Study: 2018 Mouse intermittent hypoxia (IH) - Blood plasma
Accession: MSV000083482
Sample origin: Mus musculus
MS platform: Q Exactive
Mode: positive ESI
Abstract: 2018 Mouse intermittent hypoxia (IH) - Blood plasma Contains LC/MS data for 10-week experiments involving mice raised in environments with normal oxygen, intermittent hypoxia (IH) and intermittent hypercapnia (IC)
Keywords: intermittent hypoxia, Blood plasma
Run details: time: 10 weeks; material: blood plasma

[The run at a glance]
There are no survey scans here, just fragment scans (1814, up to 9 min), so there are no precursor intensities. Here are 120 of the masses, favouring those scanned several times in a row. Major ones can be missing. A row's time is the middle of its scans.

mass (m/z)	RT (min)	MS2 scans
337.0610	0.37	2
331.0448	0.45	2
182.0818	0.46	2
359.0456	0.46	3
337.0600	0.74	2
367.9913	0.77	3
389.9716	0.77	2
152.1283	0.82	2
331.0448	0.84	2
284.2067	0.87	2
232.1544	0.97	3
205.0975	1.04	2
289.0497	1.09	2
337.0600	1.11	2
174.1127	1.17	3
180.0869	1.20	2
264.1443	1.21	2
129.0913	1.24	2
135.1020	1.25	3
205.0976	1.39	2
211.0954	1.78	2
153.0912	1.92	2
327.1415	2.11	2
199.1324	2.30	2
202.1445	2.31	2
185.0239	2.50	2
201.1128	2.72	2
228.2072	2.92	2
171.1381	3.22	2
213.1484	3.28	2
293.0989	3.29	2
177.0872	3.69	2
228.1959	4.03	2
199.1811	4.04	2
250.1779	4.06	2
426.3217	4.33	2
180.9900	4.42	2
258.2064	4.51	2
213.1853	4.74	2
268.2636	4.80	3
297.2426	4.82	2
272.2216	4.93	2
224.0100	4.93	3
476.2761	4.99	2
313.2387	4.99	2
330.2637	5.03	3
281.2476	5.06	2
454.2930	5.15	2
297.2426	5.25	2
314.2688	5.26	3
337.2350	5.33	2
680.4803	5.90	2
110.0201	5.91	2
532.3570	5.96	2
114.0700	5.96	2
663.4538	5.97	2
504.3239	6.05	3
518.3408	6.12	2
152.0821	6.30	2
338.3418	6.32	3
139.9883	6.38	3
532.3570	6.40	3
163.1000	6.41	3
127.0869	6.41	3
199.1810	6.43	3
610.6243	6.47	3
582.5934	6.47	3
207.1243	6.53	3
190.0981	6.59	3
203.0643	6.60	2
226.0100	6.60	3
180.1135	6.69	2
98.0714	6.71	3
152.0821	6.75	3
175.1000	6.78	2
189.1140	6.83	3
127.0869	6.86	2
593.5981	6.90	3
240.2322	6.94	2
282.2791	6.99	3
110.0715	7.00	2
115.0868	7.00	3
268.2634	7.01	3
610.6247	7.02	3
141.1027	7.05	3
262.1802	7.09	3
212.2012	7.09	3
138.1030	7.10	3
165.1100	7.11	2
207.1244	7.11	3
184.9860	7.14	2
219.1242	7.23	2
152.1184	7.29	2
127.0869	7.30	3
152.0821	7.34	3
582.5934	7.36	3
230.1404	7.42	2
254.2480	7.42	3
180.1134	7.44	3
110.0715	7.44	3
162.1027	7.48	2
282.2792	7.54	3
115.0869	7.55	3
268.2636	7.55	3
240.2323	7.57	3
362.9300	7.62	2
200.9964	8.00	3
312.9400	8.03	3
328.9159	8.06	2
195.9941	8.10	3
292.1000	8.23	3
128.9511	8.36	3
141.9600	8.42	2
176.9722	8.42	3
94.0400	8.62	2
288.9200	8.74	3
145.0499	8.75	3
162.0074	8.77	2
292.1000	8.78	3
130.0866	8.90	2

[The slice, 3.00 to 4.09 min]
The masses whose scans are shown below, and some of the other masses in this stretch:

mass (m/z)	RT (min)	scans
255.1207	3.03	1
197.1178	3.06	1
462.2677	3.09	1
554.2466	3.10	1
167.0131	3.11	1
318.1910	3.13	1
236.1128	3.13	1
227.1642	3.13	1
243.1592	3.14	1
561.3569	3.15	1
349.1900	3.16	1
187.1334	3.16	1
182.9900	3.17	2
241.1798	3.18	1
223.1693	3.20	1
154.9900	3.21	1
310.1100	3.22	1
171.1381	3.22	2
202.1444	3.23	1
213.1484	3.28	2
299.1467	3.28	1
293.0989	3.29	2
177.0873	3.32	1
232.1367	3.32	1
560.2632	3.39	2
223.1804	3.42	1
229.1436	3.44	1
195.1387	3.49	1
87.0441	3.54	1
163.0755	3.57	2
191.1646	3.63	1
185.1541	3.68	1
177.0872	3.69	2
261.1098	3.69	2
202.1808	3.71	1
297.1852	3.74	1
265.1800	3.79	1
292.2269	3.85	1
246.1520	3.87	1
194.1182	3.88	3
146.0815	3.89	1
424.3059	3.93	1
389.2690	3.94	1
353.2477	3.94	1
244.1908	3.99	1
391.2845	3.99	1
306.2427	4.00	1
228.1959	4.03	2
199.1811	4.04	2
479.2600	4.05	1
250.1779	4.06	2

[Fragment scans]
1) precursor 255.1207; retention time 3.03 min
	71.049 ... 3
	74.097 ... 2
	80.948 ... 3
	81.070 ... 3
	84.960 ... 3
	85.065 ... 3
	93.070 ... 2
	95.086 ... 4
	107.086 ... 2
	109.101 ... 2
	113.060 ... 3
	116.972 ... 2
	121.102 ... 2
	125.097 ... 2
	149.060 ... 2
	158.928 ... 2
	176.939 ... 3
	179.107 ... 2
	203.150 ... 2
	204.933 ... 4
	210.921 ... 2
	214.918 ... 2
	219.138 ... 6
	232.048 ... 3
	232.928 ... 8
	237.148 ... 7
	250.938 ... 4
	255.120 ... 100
The ion is C11H20NaO5+. Another ion of the same compound would help confirm this.

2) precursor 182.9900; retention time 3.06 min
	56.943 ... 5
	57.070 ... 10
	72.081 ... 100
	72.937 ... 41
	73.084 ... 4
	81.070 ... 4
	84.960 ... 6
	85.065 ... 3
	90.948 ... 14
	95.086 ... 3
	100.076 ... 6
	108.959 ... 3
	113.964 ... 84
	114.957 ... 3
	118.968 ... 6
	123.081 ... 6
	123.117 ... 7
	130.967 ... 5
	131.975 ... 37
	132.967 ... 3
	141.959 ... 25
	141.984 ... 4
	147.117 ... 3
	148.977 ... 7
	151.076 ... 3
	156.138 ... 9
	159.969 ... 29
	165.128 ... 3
Reads as inorganic or metal-containing ion. This scan alone may not settle the call.

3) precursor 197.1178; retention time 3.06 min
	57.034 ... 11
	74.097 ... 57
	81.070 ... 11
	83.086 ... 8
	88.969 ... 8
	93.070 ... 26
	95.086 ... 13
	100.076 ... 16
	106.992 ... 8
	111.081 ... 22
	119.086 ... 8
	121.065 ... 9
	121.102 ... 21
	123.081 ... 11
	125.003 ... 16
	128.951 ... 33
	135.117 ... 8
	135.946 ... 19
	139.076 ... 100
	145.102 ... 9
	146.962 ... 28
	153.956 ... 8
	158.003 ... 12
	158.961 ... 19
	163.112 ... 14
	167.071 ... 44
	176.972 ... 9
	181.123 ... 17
Tentative composition C11H17O3+.
Annotated peaks: 57.034 C3H5O+ loss of C8H12O2 | 81.070 C6H9+ loss of C5H8O3 | 83.086 C6H11+ loss of C5H6O3 | 93.070 C7H9+ loss of C4H8O3 | 95.086 C7H11+ loss of C4H6O3 | 111.081 C7H11O+ loss of C4H6O2 | 119.086 C9H11+ loss of C2H6O3 | 121.065 C8H9O+ loss of C3H8O2 | 121.102 C9H13+ loss of C2H4O3 | 123.081 C8H11O+ loss of C3H6O2 | 135.117 C10H15+ loss of CH2O3 | 139.076 C8H11O2+ loss of C3H6O | 167.071 C9H11O3+ loss of C2H6

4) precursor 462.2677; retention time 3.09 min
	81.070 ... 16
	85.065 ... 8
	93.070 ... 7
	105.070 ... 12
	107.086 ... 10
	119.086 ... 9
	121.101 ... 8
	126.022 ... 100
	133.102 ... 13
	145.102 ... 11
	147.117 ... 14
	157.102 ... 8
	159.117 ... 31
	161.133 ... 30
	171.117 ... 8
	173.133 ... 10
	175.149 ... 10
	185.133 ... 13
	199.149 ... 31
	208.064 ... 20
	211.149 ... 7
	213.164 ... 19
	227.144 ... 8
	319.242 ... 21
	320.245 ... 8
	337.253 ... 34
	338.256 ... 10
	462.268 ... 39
Tentative composition C26H40NO4S+.
Annotated peaks: 81.070 C6H9+ | 85.065 C5H9O+ | 93.070 C7H9+ | 105.070 C8H9+ | 107.086 C8H11+ | 119.086 C9H11+ | 121.101 C9H13+ | 126.022 C2H8NO3S+ | 133.102 C10H13+ | 145.102 C11H13+ | 147.117 C11H15+ | 157.102 C12H13+ | 159.117 C12H15+ | 161.133 C12H17+ | 171.117 C13H15+ | 173.133 C13H17+ | 175.149 C13H19+ | 185.133 C14H17+ | 199.149 C15H19+ | 208.064 C7H14NO4S+ | 211.149 C16H19+ | 213.164 C16H21+ | 227.144 C16H19O+ | 319.242 C24H31+ | 337.253 C24H33O+ loss of C2H7NO3S | 462.268 C26H40NO4S+ precursor

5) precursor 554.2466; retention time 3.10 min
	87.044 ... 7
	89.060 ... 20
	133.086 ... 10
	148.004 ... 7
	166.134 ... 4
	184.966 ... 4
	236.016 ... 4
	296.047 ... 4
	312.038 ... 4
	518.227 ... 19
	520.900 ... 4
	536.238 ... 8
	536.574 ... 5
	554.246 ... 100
Mass differences fit H2O to 536.238, 2 H2O to 518.227. Fragments with one fitting formula: 166.134 C9H16N3+, 133.086 C6H13O3+, 89.060 C4H9O2+, 87.044 C4H7O2+. Formula: undetermined. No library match.

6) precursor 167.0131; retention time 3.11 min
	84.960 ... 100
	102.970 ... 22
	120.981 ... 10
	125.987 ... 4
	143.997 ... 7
Reads as inorganic or metal-containing ion.

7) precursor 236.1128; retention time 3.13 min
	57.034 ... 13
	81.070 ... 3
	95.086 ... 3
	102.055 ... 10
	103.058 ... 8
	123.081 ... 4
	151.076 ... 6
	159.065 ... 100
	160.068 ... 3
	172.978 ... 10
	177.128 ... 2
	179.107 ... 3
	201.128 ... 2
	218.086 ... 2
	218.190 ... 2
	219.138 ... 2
[M+NH4]+ of C9H14O6; best candidate, uncertain: triacetin, CC(=O)OCC(COC(C)=O)OC(C)=O.
Annotated peaks: 57.034 C3H5O+ loss of C6H13NO5 | 159.065 C7H11O4+ loss of C2H7NO2
Structure candidates for C9H14O6 [M+NH4]+, most likely first: 53% triacetin, CC(=O)OCC(COC(C)=O)OC(C)=O | 47% something else

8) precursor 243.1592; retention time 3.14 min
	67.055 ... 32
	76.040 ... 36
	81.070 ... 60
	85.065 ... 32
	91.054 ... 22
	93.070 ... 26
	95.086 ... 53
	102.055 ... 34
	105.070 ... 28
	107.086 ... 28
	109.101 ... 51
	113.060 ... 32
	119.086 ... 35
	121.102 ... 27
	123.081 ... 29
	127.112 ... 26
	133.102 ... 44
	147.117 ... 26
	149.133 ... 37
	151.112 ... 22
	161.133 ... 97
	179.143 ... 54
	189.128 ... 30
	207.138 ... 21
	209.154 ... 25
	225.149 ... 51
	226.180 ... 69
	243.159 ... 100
Likely the lipid FA 13:2;O2 (C13H22O4, [M+H]+).
Annotated peaks: 67.055 C5H7+ loss of C8H16O4 | 81.070 C6H9+ loss of C7H14O4 | 85.065 C5H9O+ loss of C8H14O3 | 91.054 C7H7+ | 93.070 C7H9+ loss of C6H14O4 | 95.086 C7H11+ loss of C6H12O4 | 105.070 C8H9+ | 107.086 C8H11+ loss of C5H12O4 | 109.101 C8H13+ loss of C5H10O4 | 113.060 C6H9O2+ loss of C7H14O2 | 119.086 C9H11+ | 121.102 C9H13+ loss of C4H10O4 | 123.081 C8H11O+ loss of C5H12O3 | 127.112 C8H15O+ loss of C5H8O3 | 133.102 C10H13+ | 147.117 C11H15+ | 149.133 C11H17+ loss of C2H6O4 | 151.112 C10H15O+ loss of C3H8O3 | 161.133 C12H17+ | 179.143 C12H19O+ loss of CH2O2 + H2O | 189.128 C13H17O+ loss of 3 H2O | 207.138 C13H19O2+ loss of 2 H2O | 225.149 C13H21O3+ loss of H2O | 243.159 C13H23O4+ precursor

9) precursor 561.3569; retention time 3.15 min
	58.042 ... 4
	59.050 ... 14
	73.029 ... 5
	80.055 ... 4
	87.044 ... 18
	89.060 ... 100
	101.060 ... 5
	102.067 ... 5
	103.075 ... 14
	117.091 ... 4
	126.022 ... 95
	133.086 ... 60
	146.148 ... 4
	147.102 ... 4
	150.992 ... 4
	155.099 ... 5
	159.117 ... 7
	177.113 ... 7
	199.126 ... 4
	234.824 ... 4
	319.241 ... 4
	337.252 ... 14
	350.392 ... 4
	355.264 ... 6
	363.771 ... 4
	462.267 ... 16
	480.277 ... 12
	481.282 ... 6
Fragments with one fitting formula: 159.117 C12H15+, 133.086 C6H13O3+, 103.075 C5H11O2+, 89.060 C4H9O2+, 87.044 C4H7O2+, 73.029 C3H5O2+, 59.050 C3H7O+. Formula: undetermined. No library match.

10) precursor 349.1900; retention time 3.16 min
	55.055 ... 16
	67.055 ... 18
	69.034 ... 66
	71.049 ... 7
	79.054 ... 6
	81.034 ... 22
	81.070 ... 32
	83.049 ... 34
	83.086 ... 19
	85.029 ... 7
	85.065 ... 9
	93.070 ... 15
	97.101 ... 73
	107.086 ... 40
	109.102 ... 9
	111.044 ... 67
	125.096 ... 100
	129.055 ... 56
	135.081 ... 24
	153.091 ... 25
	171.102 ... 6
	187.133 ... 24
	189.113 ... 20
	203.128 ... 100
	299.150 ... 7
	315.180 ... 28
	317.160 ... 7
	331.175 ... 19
Fragments with one fitting formula: 135.081 C9H11O+, 129.055 C6H9O3+, 125.096 C8H13O+, 111.044 C6H7O2+, 109.102 C8H13+, 107.086 C8H11+, 97.101 C7H13+, 93.070 C7H9+, 85.065 C5H9O+, 85.029 C4H5O2+, 83.086 C6H11+, 83.049 C5H7O+, 81.070 C6H9+, 81.034 C5H5O+, 79.054 C6H7+, 71.049 C4H7O+, 69.034 C4H5O+, 67.055 C5H7+, 55.055 C4H7+. Formula: undetermined. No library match.

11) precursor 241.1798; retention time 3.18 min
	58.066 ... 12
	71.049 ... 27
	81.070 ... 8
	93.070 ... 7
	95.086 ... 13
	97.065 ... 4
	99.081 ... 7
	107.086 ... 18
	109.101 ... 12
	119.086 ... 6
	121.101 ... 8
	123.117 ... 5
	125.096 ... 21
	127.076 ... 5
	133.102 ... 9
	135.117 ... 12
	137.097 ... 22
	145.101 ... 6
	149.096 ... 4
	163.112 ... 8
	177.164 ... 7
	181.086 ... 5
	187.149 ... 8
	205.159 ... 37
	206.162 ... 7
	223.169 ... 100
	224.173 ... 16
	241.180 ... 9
C14H25O3+; most likely C14H24O3 as [M+H]+. No structure assigned.
Annotated peaks: 71.049 C4H7O+ loss of C10H18O2 | 81.070 C6H9+ loss of C8H16O3 | 93.070 C7H9+ loss of C7H16O3 | 95.086 C7H11+ loss of C7H14O3 | 97.065 C6H9O+ loss of C8H16O2 | 99.081 C6H11O+ loss of C8H14O2 | 107.086 C8H11+ loss of C6H14O3 | 109.101 C8H13+ loss of C6H12O3 | 119.086 C9H11+ | 121.101 C9H13+ loss of C5H12O3 | 123.117 C9H15+ loss of C5H10O3 | 125.096 C8H13O+ loss of C6H12O2 | 127.076 C7H11O2+ loss of C7H14O | 135.117 C10H15+ loss of C4H10O3 | 137.097 C9H13O+ loss of C5H12O2 | 145.101 C11H13+ | 163.112 C11H15O+ | 177.164 C13H21+ loss of CH2O2 + H2O | 187.149 C14H19+ loss of 3 H2O | 205.159 C14H21O+ loss of 2 H2O | 223.169 C14H23O2+ loss of H2O | 241.180 C14H25O3+ precursor

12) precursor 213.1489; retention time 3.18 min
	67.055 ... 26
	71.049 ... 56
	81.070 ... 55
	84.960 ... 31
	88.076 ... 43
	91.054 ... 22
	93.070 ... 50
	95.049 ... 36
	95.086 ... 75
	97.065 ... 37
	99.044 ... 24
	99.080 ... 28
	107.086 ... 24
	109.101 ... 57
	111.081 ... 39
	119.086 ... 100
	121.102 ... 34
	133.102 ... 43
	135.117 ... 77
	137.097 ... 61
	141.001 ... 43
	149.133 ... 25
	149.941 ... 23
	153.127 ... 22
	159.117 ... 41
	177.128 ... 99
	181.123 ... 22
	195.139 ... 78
C12H21O3+; most likely C12H20O3 as [M+H]+. No structure assigned.
Annotated peaks: 67.055 C5H7+ loss of C7H14O3 | 71.049 C4H7O+ loss of C8H14O2 | 81.070 C6H9+ loss of C6H12O3 | 91.054 C7H7+ | 93.070 C7H9+ loss of C5H12O3 | 95.049 C6H7O+ loss of C6H14O2 | 95.086 C7H11+ loss of C5H10O3 | 97.065 C6H9O+ loss of C6H12O2 | 99.044 C5H7O2+ loss of C7H14O | 99.080 C6H11O+ loss of C6H10O2 | 107.086 C8H11+ loss of C4H10O3 | 109.101 C8H13+ loss of C4H8O3 | 111.081 C7H11O+ loss of C5H10O2 | 119.086 C9H11+ | 121.102 C9H13+ loss of C3H8O3 | 133.102 C10H13+ | 135.117 C10H15+ loss of C2H6O3 | 137.097 C9H13O+ loss of C3H8O2 | 149.133 C11H17+ loss of CH2O2 + H2O | 153.127 C10H17O+ loss of C2H4O2 | 159.117 C12H15+ loss of 3 H2O | 177.128 C12H17O+ loss of 2 H2O | 181.123 C11H17O2+ loss of CH4O | 195.139 C12H19O2+ loss of H2O

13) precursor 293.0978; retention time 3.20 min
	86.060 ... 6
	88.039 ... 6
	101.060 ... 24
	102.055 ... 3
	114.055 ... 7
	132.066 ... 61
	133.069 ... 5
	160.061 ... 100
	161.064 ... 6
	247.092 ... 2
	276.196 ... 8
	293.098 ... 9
C10H16N2O8, seen as [M+H]+. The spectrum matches EDTA, O=C(O)CN(CCN(CC(=O)O)CC(=O)O)CC(=O)O (MSI level 2).
Annotated peaks: 86.060 C4H8NO+ | 88.039 C3H6NO2+ | 102.055 C4H8NO2+ loss of C6H9NO6 | 114.055 C5H8NO2+ loss of C5H9NO6 | 132.066 C5H10NO3+ loss of C5H7NO5 | 160.061 C6H10NO4+ loss of C4H7NO4 | 247.092 C9H15N2O6+ loss of CH2O2 | 293.098 C10H17N2O8+ precursor

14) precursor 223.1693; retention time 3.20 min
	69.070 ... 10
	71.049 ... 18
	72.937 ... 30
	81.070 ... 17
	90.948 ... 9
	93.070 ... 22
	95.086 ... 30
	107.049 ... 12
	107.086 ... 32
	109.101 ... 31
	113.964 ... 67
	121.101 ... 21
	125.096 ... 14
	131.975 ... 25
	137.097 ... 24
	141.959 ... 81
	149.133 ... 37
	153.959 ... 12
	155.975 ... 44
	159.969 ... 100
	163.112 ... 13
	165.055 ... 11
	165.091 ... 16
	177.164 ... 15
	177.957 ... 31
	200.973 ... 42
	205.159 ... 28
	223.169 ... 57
Elutes with scan 11, and together they fit one molecule, C14H24O3, as [M+H]+ there and [M+H-H2O]+ here. That would make the ion C14H23O2+.

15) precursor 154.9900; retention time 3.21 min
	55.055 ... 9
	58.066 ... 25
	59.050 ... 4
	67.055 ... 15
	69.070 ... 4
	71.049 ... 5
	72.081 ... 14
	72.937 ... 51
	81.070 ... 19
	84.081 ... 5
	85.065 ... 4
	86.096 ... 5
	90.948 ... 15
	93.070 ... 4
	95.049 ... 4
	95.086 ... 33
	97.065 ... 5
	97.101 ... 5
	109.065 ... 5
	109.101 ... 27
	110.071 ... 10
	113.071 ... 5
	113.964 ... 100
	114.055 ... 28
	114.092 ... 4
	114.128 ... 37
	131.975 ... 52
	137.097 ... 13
Likely iron adduct ion: FeC4H7N2O+.

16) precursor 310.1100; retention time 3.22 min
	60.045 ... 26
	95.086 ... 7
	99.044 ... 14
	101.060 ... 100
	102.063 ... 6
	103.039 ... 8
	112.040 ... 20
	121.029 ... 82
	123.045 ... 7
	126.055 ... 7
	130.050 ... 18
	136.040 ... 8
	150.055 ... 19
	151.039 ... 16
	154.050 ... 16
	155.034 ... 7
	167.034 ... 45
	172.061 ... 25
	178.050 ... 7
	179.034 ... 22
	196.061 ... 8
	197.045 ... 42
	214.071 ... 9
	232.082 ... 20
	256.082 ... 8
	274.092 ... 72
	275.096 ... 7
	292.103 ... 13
Fragments with one fitting formula: 154.050 C7H8NO3+, 130.050 C5H8NO3+, 126.055 C6H8NO2+, 123.045 C7H7O2+, 112.040 C5H6NO2+, 103.039 C4H7O3+, 101.060 C5H9O2+, 99.044 C5H7O2+, 95.086 C7H11+, 60.045 C2H6NO+. Formula: undetermined. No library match.

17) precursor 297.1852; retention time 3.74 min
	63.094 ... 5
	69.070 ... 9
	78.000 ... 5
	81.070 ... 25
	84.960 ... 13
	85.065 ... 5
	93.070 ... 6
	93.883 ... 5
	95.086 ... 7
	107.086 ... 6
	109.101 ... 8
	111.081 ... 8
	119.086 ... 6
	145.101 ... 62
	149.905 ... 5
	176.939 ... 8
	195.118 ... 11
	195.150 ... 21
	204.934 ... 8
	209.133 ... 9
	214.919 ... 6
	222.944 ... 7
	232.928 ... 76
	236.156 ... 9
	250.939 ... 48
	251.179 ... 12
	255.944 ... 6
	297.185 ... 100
The ion is C20H25O2+. This scan alone may not settle the call.

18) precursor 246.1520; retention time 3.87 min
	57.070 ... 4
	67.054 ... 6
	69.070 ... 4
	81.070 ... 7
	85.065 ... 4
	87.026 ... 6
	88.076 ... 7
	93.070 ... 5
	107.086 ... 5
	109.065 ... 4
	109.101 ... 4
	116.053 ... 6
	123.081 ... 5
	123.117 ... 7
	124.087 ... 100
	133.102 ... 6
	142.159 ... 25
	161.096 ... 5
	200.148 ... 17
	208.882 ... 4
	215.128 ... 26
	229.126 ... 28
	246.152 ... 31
The ion is C12H24NO2S+.

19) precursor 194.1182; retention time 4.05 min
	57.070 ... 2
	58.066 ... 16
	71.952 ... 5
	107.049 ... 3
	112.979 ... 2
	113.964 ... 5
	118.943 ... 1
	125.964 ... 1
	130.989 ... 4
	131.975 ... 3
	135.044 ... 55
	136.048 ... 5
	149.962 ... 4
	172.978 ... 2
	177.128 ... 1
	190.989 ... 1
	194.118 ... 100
C11H16NO2+; most likely C11H15NO2 as [M+H]+. No structure assigned. This scan alone may not settle the call.
Annotated peaks: 58.066 C3H8N+ loss of C8H8O2 | 107.049 C7H7O+ loss of C4H9NO | 135.044 C8H7O2+ loss of C3H9N | 194.118 C11H16NO2+ precursor

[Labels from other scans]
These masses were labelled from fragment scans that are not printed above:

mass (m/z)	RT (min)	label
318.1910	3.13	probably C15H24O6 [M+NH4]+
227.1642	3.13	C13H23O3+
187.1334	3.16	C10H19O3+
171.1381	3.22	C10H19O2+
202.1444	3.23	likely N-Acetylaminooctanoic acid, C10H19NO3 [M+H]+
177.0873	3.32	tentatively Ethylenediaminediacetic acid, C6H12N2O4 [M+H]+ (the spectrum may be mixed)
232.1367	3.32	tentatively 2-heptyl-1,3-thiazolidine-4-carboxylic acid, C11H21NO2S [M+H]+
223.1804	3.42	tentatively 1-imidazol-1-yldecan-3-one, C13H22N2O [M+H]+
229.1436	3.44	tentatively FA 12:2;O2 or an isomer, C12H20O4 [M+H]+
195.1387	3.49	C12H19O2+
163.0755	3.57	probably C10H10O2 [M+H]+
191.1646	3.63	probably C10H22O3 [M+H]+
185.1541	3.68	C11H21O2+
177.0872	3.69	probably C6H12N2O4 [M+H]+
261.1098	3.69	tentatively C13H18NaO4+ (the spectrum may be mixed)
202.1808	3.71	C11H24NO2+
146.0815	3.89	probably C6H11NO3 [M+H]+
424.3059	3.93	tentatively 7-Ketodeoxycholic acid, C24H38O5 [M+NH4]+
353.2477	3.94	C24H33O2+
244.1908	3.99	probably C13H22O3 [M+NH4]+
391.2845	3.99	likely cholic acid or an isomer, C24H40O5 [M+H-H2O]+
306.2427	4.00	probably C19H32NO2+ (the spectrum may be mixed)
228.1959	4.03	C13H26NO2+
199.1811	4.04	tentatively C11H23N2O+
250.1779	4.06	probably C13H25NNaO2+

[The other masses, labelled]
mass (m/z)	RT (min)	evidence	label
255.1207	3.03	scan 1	probably C11H20NaO5+
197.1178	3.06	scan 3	tentatively C11H17O3+
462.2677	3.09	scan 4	tentatively C26H40NO4S+
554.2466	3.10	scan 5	unknown
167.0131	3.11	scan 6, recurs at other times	probably an inorganic or metal-containing ion (perhaps background, or a peak's tail)
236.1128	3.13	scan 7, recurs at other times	tentatively triacetin, C9H14O6 [M+NH4]+ (perhaps background, or a peak's tail)
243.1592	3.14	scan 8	likely FA 13:2;O2, C13H22O4 [M+H]+
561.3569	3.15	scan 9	unknown
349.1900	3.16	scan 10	unknown
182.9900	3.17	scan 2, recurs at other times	probably an inorganic or metal-containing ion (perhaps background, or a peak's tail)
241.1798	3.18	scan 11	probably C14H24O3 [M+H]+
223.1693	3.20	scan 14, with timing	probably [M+H-H2O]+ of the molecule that gives 241.1798 (C14H24O3)
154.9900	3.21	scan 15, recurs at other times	probably an iron adduct ion (perhaps background, or a peak's tail)
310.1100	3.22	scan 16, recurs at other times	unknown (perhaps background, or a peak's tail)
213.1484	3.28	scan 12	probably C12H20O3 [M+H]+
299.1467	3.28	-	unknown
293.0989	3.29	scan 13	putatively EDTA, C10H16N2O8 [M+H]+, usually a lab contaminant
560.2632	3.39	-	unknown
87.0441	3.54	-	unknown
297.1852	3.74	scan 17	probably C20H25O2+
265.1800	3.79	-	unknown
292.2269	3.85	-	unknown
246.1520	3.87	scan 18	probably C12H24NO2S+
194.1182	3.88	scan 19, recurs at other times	probably C11H15NO2 [M+H]+ (perhaps background, or a peak's tail)
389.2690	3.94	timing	probably [M+H-H2O]+ of the molecule that gives 424.3059 (tentatively 7-Ketodeoxycholic acid)
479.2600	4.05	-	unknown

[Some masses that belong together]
- At 3.18 min, 2 masses probably come from one molecule, C14H24O3: 241.1798 [M+H]+ and 223.1693 [M+H-H2O]+.
- At 3.93 min, 2 masses probably come from one molecule, tentatively 7-Ketodeoxycholic acid (C24H38O5): 424.3059 [M+NH4]+ and 389.2690 [M+H-H2O]+.